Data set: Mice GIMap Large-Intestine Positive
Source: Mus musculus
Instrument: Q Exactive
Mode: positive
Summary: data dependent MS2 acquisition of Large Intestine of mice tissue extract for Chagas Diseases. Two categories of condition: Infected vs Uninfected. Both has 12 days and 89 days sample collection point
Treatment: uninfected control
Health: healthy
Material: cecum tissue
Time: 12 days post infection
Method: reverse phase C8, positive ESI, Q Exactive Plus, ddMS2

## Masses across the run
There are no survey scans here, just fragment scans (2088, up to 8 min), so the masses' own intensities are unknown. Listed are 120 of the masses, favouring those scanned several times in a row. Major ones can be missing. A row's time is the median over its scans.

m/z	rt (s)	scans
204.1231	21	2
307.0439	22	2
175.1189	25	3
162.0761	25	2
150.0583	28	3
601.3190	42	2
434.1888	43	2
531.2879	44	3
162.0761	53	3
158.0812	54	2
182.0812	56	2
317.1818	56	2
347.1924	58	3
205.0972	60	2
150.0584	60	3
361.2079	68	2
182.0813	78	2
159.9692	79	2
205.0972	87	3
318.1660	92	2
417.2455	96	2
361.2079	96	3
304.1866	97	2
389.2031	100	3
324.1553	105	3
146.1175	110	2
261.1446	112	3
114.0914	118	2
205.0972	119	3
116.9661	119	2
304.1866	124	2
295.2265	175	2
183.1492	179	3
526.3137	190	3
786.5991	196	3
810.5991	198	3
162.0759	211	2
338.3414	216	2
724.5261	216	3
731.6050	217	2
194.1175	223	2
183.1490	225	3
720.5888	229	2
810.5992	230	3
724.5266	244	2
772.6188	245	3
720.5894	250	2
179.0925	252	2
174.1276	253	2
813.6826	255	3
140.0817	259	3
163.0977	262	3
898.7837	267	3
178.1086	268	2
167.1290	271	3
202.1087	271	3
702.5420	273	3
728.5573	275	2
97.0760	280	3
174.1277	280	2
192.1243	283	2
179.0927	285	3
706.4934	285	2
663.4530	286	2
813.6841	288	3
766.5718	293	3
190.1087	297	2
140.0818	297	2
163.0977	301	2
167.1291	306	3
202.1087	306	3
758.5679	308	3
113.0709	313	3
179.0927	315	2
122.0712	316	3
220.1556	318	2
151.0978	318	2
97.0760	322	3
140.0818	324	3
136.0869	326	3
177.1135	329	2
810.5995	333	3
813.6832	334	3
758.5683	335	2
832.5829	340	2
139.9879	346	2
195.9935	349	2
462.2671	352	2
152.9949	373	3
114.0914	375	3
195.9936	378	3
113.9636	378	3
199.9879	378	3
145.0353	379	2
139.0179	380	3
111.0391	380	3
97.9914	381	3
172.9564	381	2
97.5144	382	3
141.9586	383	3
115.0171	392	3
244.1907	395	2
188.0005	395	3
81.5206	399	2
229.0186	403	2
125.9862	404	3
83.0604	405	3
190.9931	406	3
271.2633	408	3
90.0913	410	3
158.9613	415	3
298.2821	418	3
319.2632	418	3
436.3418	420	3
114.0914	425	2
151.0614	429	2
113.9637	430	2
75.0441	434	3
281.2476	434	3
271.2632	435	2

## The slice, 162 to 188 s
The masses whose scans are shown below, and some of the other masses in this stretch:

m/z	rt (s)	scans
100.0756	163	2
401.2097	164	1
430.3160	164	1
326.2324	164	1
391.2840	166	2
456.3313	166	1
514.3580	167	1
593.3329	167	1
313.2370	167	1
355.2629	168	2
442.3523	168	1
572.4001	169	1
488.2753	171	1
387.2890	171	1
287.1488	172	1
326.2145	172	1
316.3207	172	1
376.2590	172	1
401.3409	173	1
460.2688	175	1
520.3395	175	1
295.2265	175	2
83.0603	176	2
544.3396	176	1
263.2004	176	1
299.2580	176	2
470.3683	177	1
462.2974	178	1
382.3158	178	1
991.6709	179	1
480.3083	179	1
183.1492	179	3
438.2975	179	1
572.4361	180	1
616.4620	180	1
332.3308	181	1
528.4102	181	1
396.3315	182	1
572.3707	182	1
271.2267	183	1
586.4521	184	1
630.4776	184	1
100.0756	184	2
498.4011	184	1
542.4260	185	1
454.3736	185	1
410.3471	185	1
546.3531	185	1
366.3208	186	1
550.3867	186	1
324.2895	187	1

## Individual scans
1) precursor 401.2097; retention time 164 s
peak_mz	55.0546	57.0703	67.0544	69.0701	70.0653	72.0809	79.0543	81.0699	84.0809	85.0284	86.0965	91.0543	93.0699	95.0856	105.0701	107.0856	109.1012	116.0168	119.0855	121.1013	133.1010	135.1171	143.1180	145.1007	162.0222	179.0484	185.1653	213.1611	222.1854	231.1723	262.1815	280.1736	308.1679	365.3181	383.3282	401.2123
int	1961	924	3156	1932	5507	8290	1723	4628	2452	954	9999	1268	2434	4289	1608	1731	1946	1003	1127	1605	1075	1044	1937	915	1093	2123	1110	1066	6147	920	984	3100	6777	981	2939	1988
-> Small ions: 145.1007 C11H13+, 143.1180 C7H15N2O+, 135.1171 C10H15+, 133.1010 C10H13+, 121.1013 C9H13+, 119.0855 C9H11+, 109.1012 C8H13+, 107.0856 C8H11+, 105.0701 C8H9+, 95.0856 C7H11+, 93.0699 C7H9+, 91.0543 C7H7+, 86.0965 C5H12N+, 85.0284 C4H5O2+, 84.0809 C5H10N+, 81.0699 C6H9+, 79.0543 C6H7+, 72.0809 C4H10N+, 70.0653 C4H8N+, 69.0701 C5H9+, 67.0544 C5H7+, 57.0703 C4H9+, 55.0546 C4H7+. Commonly read as 86.0965 (leucine or isoleucine immonium), 84.0809 (lysine or pipecolate immonium), 70.0653 (proline immonium), though other structures fit. Formula candidates: C19H33N2O5S+ 0.22. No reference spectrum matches.

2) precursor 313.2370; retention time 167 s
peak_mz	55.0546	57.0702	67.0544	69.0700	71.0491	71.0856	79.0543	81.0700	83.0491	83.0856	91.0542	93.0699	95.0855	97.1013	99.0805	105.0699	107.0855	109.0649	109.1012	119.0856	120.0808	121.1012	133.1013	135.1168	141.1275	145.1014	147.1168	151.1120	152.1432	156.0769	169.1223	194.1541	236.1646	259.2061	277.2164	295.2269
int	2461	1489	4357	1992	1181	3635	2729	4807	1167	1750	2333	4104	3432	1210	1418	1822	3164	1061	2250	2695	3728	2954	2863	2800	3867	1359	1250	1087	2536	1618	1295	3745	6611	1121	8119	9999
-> Precursor loses H2O to 295.2269, 2 H2O to 277.2164, 3 H2O to 259.2061. Small ions: 169.1223 C10H17O2+, 152.1432 C10H18N+, 151.1120 C10H15O+, 141.1275 C9H17O+, 135.1168 C10H15+, 121.1012 C9H13+, 120.0808 C8H10N+, 109.1012 C8H13+, 109.0649 C7H9O+, 107.0855 C8H11+, 105.0699 C8H9+, 99.0805 C6H11O+, 97.1013 C7H13+, 95.0855 C7H11+, 93.0699 C7H9+, 91.0542 C7H7+, 83.0856 C6H11+, 83.0491 C5H7O+, 81.0700 C6H9+, 79.0543 C6H7+, 71.0856 C5H11+, 71.0491 C4H7O+, 69.0700 C5H9+, 67.0544 C5H7+, 57.0702 C4H9+, 55.0546 C4H7+. Commonly read as 120.0808 (phenylalanine immonium), 91.0542 (benzyl or tropylium), though other structures fit. No confident formula. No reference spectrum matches.

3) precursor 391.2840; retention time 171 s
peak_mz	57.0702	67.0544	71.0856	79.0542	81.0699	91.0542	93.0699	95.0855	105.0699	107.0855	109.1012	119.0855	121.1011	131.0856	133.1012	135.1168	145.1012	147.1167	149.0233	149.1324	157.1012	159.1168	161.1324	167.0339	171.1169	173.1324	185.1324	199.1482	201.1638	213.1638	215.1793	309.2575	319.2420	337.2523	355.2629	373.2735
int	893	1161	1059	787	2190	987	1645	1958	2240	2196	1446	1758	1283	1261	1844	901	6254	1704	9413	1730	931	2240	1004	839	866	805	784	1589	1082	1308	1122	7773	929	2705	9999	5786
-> [M+H]+ of C24H38O4; probably 12-Ketolithocholic acid, CC(CCC(=O)O)C1CCC2C3CCC4CC(O)CCC4(C)C3CC(=O)C12C or a near isomer. Class: Steroids and steroid derivatives.
Structure candidates for C24H38O4 [M+H]+, most likely first:
- 12-Ketolithocholic acid, CC(CCC(=O)O)C1CCC2C3CCC4CC(O)CCC4(C)C3CC(=O)C12C (0.28)
- 3beta-Hydroxy-11-oxo-5beta-cholan-24-oic Acid, CC(CCC(=O)O)C1CCC2C3CCC4CC(O)CCC4(C)C3C(=O)CC12C (0.12)
- 3alpha,7beta-Dihydroxy-5beta-chol-22-en-24-oic Acid, CC(C=CC(=O)O)C1CCC2C3C(O)CC4CC(O)CCC4(C)C3CCC12C (0.06)
- 7beta-Hydroxy-12-oxo-5beta-cholan-24-oic Acid, CC(CCC(=O)O)C1CCC2C3C(O)CC4CCCCC4(C)C3CC(=O)C12C (0.05)
- not listed (0.49)
Peak assignments:
- 373.2735 C24H37O3+ (loss of H2O)
- 355.2629 C24H35O2+ (loss of 2 H2O)
- 337.2523 C24H33O+ (loss of 3 H2O)
- 319.2420 C24H31+
- 309.2575 C23H33+
- 215.1793 C16H23+
- 213.1638 C16H21+
- 201.1638 C15H21+
- 199.1482 C15H19+
- 185.1324 C14H17+
- 173.1324 C13H17+
- 171.1169 C13H15+
- 167.0339 C8H7O4+
- 161.1324 C12H17+
- 159.1168 C12H15+
- 157.1012 C12H13+
- 149.1324 C11H17+
- 149.0233 C8H5O3+
- 147.1167 C11H15+
- 145.1012 C11H13+
- 135.1168 C10H15+
- 133.1012 C10H13+
- 131.0856 C10H11+
- 121.1011 C9H13+
- 119.0855 C9H11+
- 109.1012 C8H13+
- 107.0855 C8H11+
- 105.0699 C8H9+
- 95.0855 C7H11+
- 93.0699 C7H9+
- 91.0542 C7H7+
- 81.0699 C6H9+
- 79.0542 C6H7+
- 71.0856 C5H11+
- 67.0544 C5H7+
- 57.0702 C4H9+

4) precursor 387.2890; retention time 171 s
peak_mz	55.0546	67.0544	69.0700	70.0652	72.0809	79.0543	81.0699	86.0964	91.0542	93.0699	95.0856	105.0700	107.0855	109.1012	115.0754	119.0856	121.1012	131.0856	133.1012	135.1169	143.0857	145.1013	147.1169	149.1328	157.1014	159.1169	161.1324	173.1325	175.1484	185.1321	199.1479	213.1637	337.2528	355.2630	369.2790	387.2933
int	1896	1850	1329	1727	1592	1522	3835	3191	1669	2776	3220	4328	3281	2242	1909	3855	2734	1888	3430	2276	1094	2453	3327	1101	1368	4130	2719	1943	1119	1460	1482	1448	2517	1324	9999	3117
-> Precursor loses H2O to 369.2790, CH4O to 355.2630. Small ions: 173.1325 C13H17+, 161.1324 C12H17+, 159.1169 C12H15+, 157.1014 C12H13+, 149.1328 C11H17+, 147.1169 C11H15+, 145.1013 C11H13+, 143.0857 C11H11+, 135.1169 C10H15+, 133.1012 C10H13+, 131.0856 C10H11+, 121.1012 C9H13+, 119.0856 C9H11+, 115.0754 C6H11O2+, 109.1012 C8H13+, 107.0855 C8H11+, 105.0700 C8H9+, 95.0856 C7H11+, 93.0699 C7H9+, 91.0542 C7H7+, 86.0964 C5H12N+, 81.0699 C6H9+, 79.0543 C6H7+, 72.0809 C4H10N+, 70.0652 C4H8N+, 69.0700 C5H9+, 67.0544 C5H7+, 55.0546 C4H7+. Commonly read as 91.0542 (benzyl or tropylium), 86.0964 (leucine or isoleucine immonium), 70.0652 (proline immonium), though other structures fit. No confident formula. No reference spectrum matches.

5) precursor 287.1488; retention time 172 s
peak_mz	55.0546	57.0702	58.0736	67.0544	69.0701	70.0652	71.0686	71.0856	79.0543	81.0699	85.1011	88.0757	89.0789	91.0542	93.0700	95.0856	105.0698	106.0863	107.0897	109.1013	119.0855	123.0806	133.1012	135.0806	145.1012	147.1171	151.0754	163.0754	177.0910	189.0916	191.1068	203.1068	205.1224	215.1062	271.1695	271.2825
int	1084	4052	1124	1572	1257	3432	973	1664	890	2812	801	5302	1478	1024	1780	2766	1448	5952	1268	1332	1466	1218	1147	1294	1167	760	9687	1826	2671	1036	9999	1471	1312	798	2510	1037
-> Small ions: 147.1171 C11H15+, 135.0806 C9H11O+, 133.1012 C10H13+, 123.0806 C8H11O+, 119.0855 C9H11+, 109.1013 C8H13+, 106.0863 C4H12NO2+, 105.0698 C8H9+, 95.0856 C7H11+, 93.0700 C7H9+, 91.0542 C7H7+, 88.0757 C4H10NO+, 85.1011 C6H13+, 81.0699 C6H9+, 79.0543 C6H7+, 71.0856 C5H11+, 70.0652 C4H8N+, 69.0701 C5H9+, 67.0544 C5H7+, 57.0702 C4H9+, 55.0546 C4H7+. Commonly read as 70.0652 (proline immonium), though other structures fit. No confident formula. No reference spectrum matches.

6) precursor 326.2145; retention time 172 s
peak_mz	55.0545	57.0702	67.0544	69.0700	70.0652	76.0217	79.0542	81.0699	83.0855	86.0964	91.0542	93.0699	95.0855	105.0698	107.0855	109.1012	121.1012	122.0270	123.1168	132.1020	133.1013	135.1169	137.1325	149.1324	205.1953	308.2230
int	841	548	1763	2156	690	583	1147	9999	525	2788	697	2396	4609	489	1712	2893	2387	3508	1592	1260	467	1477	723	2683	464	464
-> [M+H]+ of C18H31NO2S; best candidate, uncertain: S-farnesylcysteine, CC(C)=CCCC(C)=CCCC(C)=CCSCC(N)C(=O)O. Class: Prenol lipids.
Structure candidates for C18H31NO2S [M+H]+, most likely first:
- S-farnesylcysteine, CC(C)=CCCC(C)=CCCC(C)=CCSCC(N)C(=O)O (0.69)
- CC(C)=CCCC(C)=CCCC(C)=CCNC(CS)C(=O)O (0.08)
- not listed (0.23)
Peak assignments:
- 205.1953 C15H25+
- 149.1324 C11H17+
- 137.1325 C10H17+
- 135.1169 C10H15+
- 133.1013 C10H13+
- 132.1020 C6H14NO2+
- 123.1168 C9H15+
- 122.0270 C3H8NO2S+
- 121.1012 C9H13+
- 109.1012 C8H13+
- 107.0855 C8H11+
- 105.0698 C8H9+
- 95.0855 C7H11+
- 93.0699 C7H9+
- 91.0542 C7H7+
- 86.0964 C5H12N+
- 83.0855 C6H11+
- 81.0699 C6H9+
- 79.0542 C6H7+
- 76.0217 C2H6NS+
- 70.0652 C4H8N+
- 69.0700 C5H9+
- 67.0544 C5H7+
- 57.0702 C4H9+
- 55.0545 C4H7+

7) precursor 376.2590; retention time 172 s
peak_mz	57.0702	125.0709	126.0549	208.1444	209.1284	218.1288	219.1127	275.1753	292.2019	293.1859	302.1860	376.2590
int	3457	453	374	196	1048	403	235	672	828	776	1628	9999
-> Likely CC(C)(C)C(=O)Nc1cc(NC(=O)C(C)(C)C)cc(NC(=O)C(C)(C)C)c1 (C21H33N3O3, [M+H]+). Class: Benzene and substituted derivatives.
Structure candidates for C21H33N3O3 [M+H]+, most likely first:
- CC(C)(C)C(=O)Nc1cc(NC(=O)C(C)(C)C)cc(NC(=O)C(C)(C)C)c1 (0.75)
- not listed (0.25)
Peak assignments:
- 376.2590 C21H34N3O3+ precursor
- 302.1860 C17H24N3O2+ (loss of C4H10O)
- 293.1859 C16H25N2O3+ (loss of C5H9N)
- 292.2019 C16H26N3O2+ (loss of C5H8O)
- 275.1753 C16H23N2O2+
- 219.1127 C12H15N2O2+
- 218.1288 C12H16N3O+
- 209.1284 C11H17N2O2+
- 208.1444 C11H18N3O+
- 126.0549 C6H8NO2+
- 125.0709 C6H9N2O+
- 57.0702 C4H9+

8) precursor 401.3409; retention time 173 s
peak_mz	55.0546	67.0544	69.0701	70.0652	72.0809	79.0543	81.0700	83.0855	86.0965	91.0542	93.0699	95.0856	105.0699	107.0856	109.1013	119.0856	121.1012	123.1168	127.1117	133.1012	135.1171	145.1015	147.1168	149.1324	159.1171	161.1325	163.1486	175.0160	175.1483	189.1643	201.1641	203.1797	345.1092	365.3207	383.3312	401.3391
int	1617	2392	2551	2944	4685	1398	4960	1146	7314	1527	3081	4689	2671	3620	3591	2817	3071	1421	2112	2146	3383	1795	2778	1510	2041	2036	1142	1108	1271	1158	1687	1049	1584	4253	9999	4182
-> Precursor loses H2O to 383.3312, 2 H2O to 365.3207. Small ions: 163.1486 C12H19+, 161.1325 C12H17+, 159.1171 C12H15+, 149.1324 C11H17+, 147.1168 C11H15+, 145.1015 C11H13+, 135.1171 C10H15+, 133.1012 C10H13+, 127.1117 C8H15O+, 123.1168 C9H15+, 121.1012 C9H13+, 119.0856 C9H11+, 109.1013 C8H13+, 107.0856 C8H11+, 105.0699 C8H9+, 95.0856 C7H11+, 93.0699 C7H9+, 91.0542 C7H7+, 86.0965 C5H12N+, 83.0855 C6H11+, 81.0700 C6H9+, 79.0543 C6H7+, 72.0809 C4H10N+, 70.0652 C4H8N+, 69.0701 C5H9+, 67.0544 C5H7+, 55.0546 C4H7+. Commonly read as 91.0542 (benzyl or tropylium), 86.0965 (leucine or isoleucine immonium), 70.0652 (proline immonium), though other structures fit. No confident formula. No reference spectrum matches.

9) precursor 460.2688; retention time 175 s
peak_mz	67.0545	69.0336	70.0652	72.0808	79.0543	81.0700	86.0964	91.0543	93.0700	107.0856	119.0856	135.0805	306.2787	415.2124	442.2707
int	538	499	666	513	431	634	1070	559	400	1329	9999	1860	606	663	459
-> Formula candidates: C26H38NO6+ 0.81. Assuming C26H38NO6+: assigned product ions: 415.2124 C24H31O6+, 135.0805 C9H11O+, 119.0856 C9H11+, 107.0856 C8H11+, 93.0700 C7H9+, 91.0543 C7H7+, 86.0964 C5H12N+, 81.0700 C6H9+, 79.0543 C6H7+, 72.0808 C4H10N+, 70.0652 C4H8N+, 69.0336 C4H5O+, 67.0545 C5H7+. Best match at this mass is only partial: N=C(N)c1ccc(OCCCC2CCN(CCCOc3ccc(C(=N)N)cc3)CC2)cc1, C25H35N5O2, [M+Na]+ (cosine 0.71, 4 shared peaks).

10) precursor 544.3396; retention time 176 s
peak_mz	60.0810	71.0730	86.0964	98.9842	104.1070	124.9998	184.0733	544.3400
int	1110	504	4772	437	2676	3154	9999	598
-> Best ion formula, uncertain: C26H52NNaO7P+. This ion alone may not settle the call.
Peak assignments:
- 544.3400 C26H52NNaO7P+ precursor
- 104.1070 C5H14NO+
- 86.0964 C5H12N+
- 60.0810 C3H10N+

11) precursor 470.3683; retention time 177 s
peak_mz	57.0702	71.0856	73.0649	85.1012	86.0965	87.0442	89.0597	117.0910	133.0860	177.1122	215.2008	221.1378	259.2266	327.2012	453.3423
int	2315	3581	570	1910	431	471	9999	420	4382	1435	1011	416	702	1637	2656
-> [M+NH4]+ of C23H48O8; a weak lead is CCCCCCCCCOCCOCCOCCOCCOCCOCCOCCO or something close to it.
Structure candidates for C23H48O8 [M+NH4]+, most likely first:
- CCCCCCCCCOCCOCCOCCOCCOCCOCCOCCO (0.41)
- CCC(C)CCCCCOCCOCCOCCOCCOCCOCCOCCO (in silico) (0.03)
- CC(C)CCCCCCOCCOCCOCCOCCOCCOCCOCCO (in silico) (0.03)
- not listed (0.53)
Peak assignments:
- 453.3423 C23H49O8+ (loss of NH3)
- 327.2012 C14H31O8+
- 221.1378 C10H21O5+
- 215.2008 C13H27O2+
- 177.1122 C8H17O4+
- 133.0860 C6H13O3+
- 117.0910 C6H13O2+
- 89.0597 C4H9O2+
- 87.0442 C4H7O2+
- 85.1012 C6H13+
- 73.0649 C4H9O+
- 71.0856 C5H11+
- 57.0702 C4H9+

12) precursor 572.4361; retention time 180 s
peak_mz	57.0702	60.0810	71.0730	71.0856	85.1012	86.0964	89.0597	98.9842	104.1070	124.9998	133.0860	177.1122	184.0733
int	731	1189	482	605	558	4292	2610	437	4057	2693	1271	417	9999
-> Small ions: 133.0860 C6H13O3+, 104.1070 C5H14NO+, 89.0597 C4H9O2+, 86.0964 C5H12N+, 85.1012 C6H13+, 71.0856 C5H11+, 60.0810 C3H10N+, 57.0702 C4H9+. Commonly read as 104.1070 (choline), 89.0597 (polyethylene glycol unit), though other structures fit. No confident formula. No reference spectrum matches.

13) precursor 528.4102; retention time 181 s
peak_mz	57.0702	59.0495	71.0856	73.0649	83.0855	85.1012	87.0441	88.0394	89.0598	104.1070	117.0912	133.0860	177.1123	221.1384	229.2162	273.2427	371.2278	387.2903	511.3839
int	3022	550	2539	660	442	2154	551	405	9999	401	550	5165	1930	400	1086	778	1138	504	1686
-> [M+NH4]+ of C26H54O9; probably CCCCCCCCCCOCCOCCOCCOCCOCCOCCOCCOCCO or a near isomer. Class: Organooxygen compounds.
Peak assignments:
- 511.3839 C26H55O9+ (loss of NH3)
- 371.2278 C16H35O9+
- 273.2427 C16H33O3+
- 229.2162 C14H29O2+
- 221.1384 C10H21O5+
- 177.1123 C8H17O4+
- 133.0860 C6H13O3+
- 117.0912 C6H13O2+
- 89.0598 C4H9O2+
- 87.0441 C4H7O2+
- 85.1012 C6H13+
- 83.0855 C6H11+
- 73.0649 C4H9O+
- 71.0856 C5H11+
- 59.0495 C3H7O+
- 57.0702 C4H9+

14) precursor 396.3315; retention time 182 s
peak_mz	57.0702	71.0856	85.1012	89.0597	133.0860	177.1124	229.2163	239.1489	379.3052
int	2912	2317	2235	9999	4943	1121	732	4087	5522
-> [M+NH4]+ of C20H42O6; a weak lead is 2-[2-[2-[2-(2-decoxyethoxy)ethoxy]ethoxy]ethoxy]ethanol, CCCCCCCCCCOCCOCCOCCOCCOCCO or something close to it.
Peak assignments:
- 379.3052 C20H43O6+ (loss of NH3)
- 239.1489 C10H23O6+
- 177.1124 C8H17O4+
- 133.0860 C6H13O3+
- 89.0597 C4H9O2+
- 85.1012 C6H13+
- 71.0856 C5H11+
- 57.0702 C4H9+

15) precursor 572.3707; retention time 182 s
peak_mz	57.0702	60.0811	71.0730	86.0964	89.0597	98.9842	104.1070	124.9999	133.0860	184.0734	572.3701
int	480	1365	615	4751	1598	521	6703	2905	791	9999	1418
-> Best ion formula, uncertain: C28H56NNaO7P+. This ion alone may not settle the call.
Peak assignments:
- 572.3701 C28H56NNaO7P+ precursor
- 104.1070 C5H14NO+
- 86.0964 C5H12N+
- 60.0811 C3H10N+
- 57.0702 C4H9+

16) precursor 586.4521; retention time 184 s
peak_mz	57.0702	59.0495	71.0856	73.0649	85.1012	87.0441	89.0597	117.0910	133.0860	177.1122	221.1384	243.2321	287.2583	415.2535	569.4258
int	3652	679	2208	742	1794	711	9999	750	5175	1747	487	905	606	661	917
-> [M+NH4]+ of C29H60O10; a weak lead is CCCCCCCCCCCOCCOCCOCCOCCOCCOCCOCCOCCOCCO or something close to it.
Peak assignments:
- 569.4258 C29H61O10+ (loss of NH3)
- 415.2535 C18H39O10+
- 287.2583 C17H35O3+
- 243.2321 C15H31O2+
- 221.1384 C10H21O5+
- 177.1122 C8H17O4+
- 133.0860 C6H13O3+
- 117.0910 C6H13O2+
- 89.0597 C4H9O2+
- 87.0441 C4H7O2+
- 85.1012 C6H13+
- 73.0649 C4H9O+
- 71.0856 C5H11+
- 59.0495 C3H7O+
- 57.0702 C4H9+

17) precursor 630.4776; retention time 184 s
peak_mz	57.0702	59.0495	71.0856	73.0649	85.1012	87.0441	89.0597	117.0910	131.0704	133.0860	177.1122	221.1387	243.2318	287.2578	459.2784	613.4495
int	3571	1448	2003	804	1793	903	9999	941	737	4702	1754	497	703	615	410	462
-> [M+NH4]+ of C31H64O11; a weak lead is CCCCCCCCCCCOCCOCCOCCOCCOCCOCCOCCOCCOCCOCCO or something close to it. Class: Organooxygen compounds.
Peak assignments:
- 459.2784 C20H43O11+
- 287.2578 C17H35O3+
- 243.2318 C15H31O2+
- 221.1387 C10H21O5+
- 177.1122 C8H17O4+
- 133.0860 C6H13O3+
- 131.0704 C6H11O3+
- 117.0910 C6H13O2+
- 89.0597 C4H9O2+
- 87.0441 C4H7O2+
- 85.1012 C6H13+
- 73.0649 C4H9O+
- 71.0856 C5H11+
- 59.0495 C3H7O+
- 57.0702 C4H9+

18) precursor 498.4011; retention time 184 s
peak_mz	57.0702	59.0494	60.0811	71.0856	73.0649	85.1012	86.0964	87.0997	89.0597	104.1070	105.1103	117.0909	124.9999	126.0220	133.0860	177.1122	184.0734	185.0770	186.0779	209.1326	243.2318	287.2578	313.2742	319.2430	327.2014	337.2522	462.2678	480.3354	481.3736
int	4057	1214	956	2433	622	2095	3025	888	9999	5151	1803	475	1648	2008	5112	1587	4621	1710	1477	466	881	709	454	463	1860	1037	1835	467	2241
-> Precursor loses NH3 to 481.3736. Small ions: 133.0860 C6H13O3+, 104.1070 C5H14NO+, 89.0597 C4H9O2+, 86.0964 C5H12N+, 85.1012 C6H13+, 73.0649 C4H9O+, 71.0856 C5H11+, 60.0811 C3H10N+, 59.0494 C3H7O+, 57.0702 C4H9+. Commonly read as 133.0860 (polyethylene glycol unit), 104.1070 (choline), 89.0597 (polyethylene glycol unit), though other structures fit. No confident formula. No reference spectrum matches.

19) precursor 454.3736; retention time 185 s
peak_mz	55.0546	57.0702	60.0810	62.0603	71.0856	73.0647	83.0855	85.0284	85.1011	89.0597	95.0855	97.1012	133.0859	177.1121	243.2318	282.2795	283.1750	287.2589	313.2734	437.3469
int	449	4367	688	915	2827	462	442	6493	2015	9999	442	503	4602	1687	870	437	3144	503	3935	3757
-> [M+NH4]+ of C23H48O7; a weak lead is CCCCCCCCCCCOCCOCCOCCOCCOCCOCCO or something close to it.
Peak assignments:
- 437.3469 C23H49O7+ (loss of NH3)
- 283.1750 C12H27O7+
- 243.2318 C15H31O2+
- 177.1121 C8H17O4+
- 133.0859 C6H13O3+
- 97.1012 C7H13+
- 95.0855 C7H11+
- 89.0597 C4H9O2+
- 85.1011 C6H13+
- 85.0284 C4H5O2+
- 83.0855 C6H11+
- 73.0647 C4H9O+
- 71.0856 C5H11+
- 57.0702 C4H9+
- 55.0546 C4H7+

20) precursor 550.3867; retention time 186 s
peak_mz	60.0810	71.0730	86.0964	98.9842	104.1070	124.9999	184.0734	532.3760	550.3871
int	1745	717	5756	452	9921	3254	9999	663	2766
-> LPC 20:1, C28H56NO7P, [M+H]+; lysophosphatidylcholine by its class-specific fragments.
Peak assignments:
- 550.3871 C28H57NO7P+ precursor
- 532.3760 C28H55NO6P+ (loss of H2O)
- 184.0734 C5H15NO4P+
- 124.9999 C2H6O4P+
- 104.1070 C5H14NO+
- 98.9842 H4O4P+
- 86.0964 C5H12N+
- 60.0810 C3H10N+

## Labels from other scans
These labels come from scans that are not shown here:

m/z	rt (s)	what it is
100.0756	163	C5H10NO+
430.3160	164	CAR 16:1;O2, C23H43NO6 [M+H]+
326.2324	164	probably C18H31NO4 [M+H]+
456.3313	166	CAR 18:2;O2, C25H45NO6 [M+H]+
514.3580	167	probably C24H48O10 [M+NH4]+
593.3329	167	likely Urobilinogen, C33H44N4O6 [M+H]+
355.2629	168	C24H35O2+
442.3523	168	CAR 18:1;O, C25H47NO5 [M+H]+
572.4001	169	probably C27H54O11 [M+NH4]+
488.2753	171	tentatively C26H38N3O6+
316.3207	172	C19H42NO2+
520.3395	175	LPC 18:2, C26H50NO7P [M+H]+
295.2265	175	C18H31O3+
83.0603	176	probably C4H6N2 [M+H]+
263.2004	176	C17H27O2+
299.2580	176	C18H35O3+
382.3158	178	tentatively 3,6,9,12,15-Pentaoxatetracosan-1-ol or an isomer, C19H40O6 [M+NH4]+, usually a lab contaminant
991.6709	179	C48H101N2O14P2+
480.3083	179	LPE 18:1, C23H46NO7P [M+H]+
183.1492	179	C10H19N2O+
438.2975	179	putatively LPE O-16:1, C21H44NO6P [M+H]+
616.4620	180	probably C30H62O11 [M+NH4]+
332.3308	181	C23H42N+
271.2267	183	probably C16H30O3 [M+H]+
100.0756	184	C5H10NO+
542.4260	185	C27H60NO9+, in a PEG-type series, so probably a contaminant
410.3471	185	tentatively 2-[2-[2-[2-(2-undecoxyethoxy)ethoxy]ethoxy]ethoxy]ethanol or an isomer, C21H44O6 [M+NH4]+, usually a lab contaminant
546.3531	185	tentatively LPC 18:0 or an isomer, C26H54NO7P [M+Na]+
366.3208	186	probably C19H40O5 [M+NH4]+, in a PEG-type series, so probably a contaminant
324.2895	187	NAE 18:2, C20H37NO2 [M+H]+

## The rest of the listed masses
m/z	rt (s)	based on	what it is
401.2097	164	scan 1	unknown
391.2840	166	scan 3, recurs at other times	likely 12-Ketolithocholic acid or an isomer, C24H38O4 [M+H]+ (perhaps background, or a peak's tail)
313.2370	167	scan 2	unknown
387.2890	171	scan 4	unknown
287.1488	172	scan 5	unknown
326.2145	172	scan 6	tentatively S-farnesylcysteine, C18H31NO2S [M+H]+
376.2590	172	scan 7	likely CC(C)(C)C(=O)Nc1cc(NC(=O)C(C)(C)C)cc(NC(=O)C(C)(C)C)c1, C21H33N3O3 [M+H]+, usually a lab contaminant
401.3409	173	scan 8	unknown
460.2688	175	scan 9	unknown
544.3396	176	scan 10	tentatively C26H52NNaO7P+
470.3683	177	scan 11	tentatively CCCCCCCCCOCCOCCOCCOCCOCCOCCOCCO or an isomer, C23H48O8 [M+NH4]+, usually a lab contaminant
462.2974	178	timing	probably [M+H-H2O]+ of the molecule that gives 480.3083 (LPE 18:1)
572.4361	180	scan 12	unknown
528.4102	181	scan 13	likely CCCCCCCCCCOCCOCCOCCOCCOCCOCCOCCOCCO or an isomer, C26H54O9 [M+NH4]+, usually a lab contaminant
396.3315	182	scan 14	tentatively 2-[2-[2-[2-(2-decoxyethoxy)ethoxy]ethoxy]ethoxy]ethanol or an isomer, C20H42O6 [M+NH4]+, usually a lab contaminant
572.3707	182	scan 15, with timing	probably [M+Na]+ of the molecule that gives 550.3867 (LPC 20:1)
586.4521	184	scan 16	tentatively CCCCCCCCCCCOCCOCCOCCOCCOCCOCCOCCOCCOCCO or an isomer, C29H60O10 [M+NH4]+, usually a lab contaminant
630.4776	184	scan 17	tentatively CCCCCCCCCCCOCCOCCOCCOCCOCCOCCOCCOCCOCCOCCO or an isomer, C31H64O11 [M+NH4]+, usually a lab contaminant
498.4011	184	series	probably a PEG-type polymer or detergent, one of a series with steps of C2H4O
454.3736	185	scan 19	tentatively CCCCCCCCCCCOCCOCCOCCOCCOCCOCCO or an isomer, C23H48O7 [M+NH4]+, usually a lab contaminant
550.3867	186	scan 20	LPC 20:1, C28H56NO7P [M+H]+

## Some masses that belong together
- At 179 s, 2 masses probably come from one molecule, LPE 18:1 (C23H46NO7P): 480.3083 [M+H]+ and 462.2974 [M+H-H2O]+.
- At 186 s, 2 masses probably come from one molecule, LPC 20:1 (C28H56NO7P): 550.3867 [M+H]+ and 572.3707 [M+Na]+.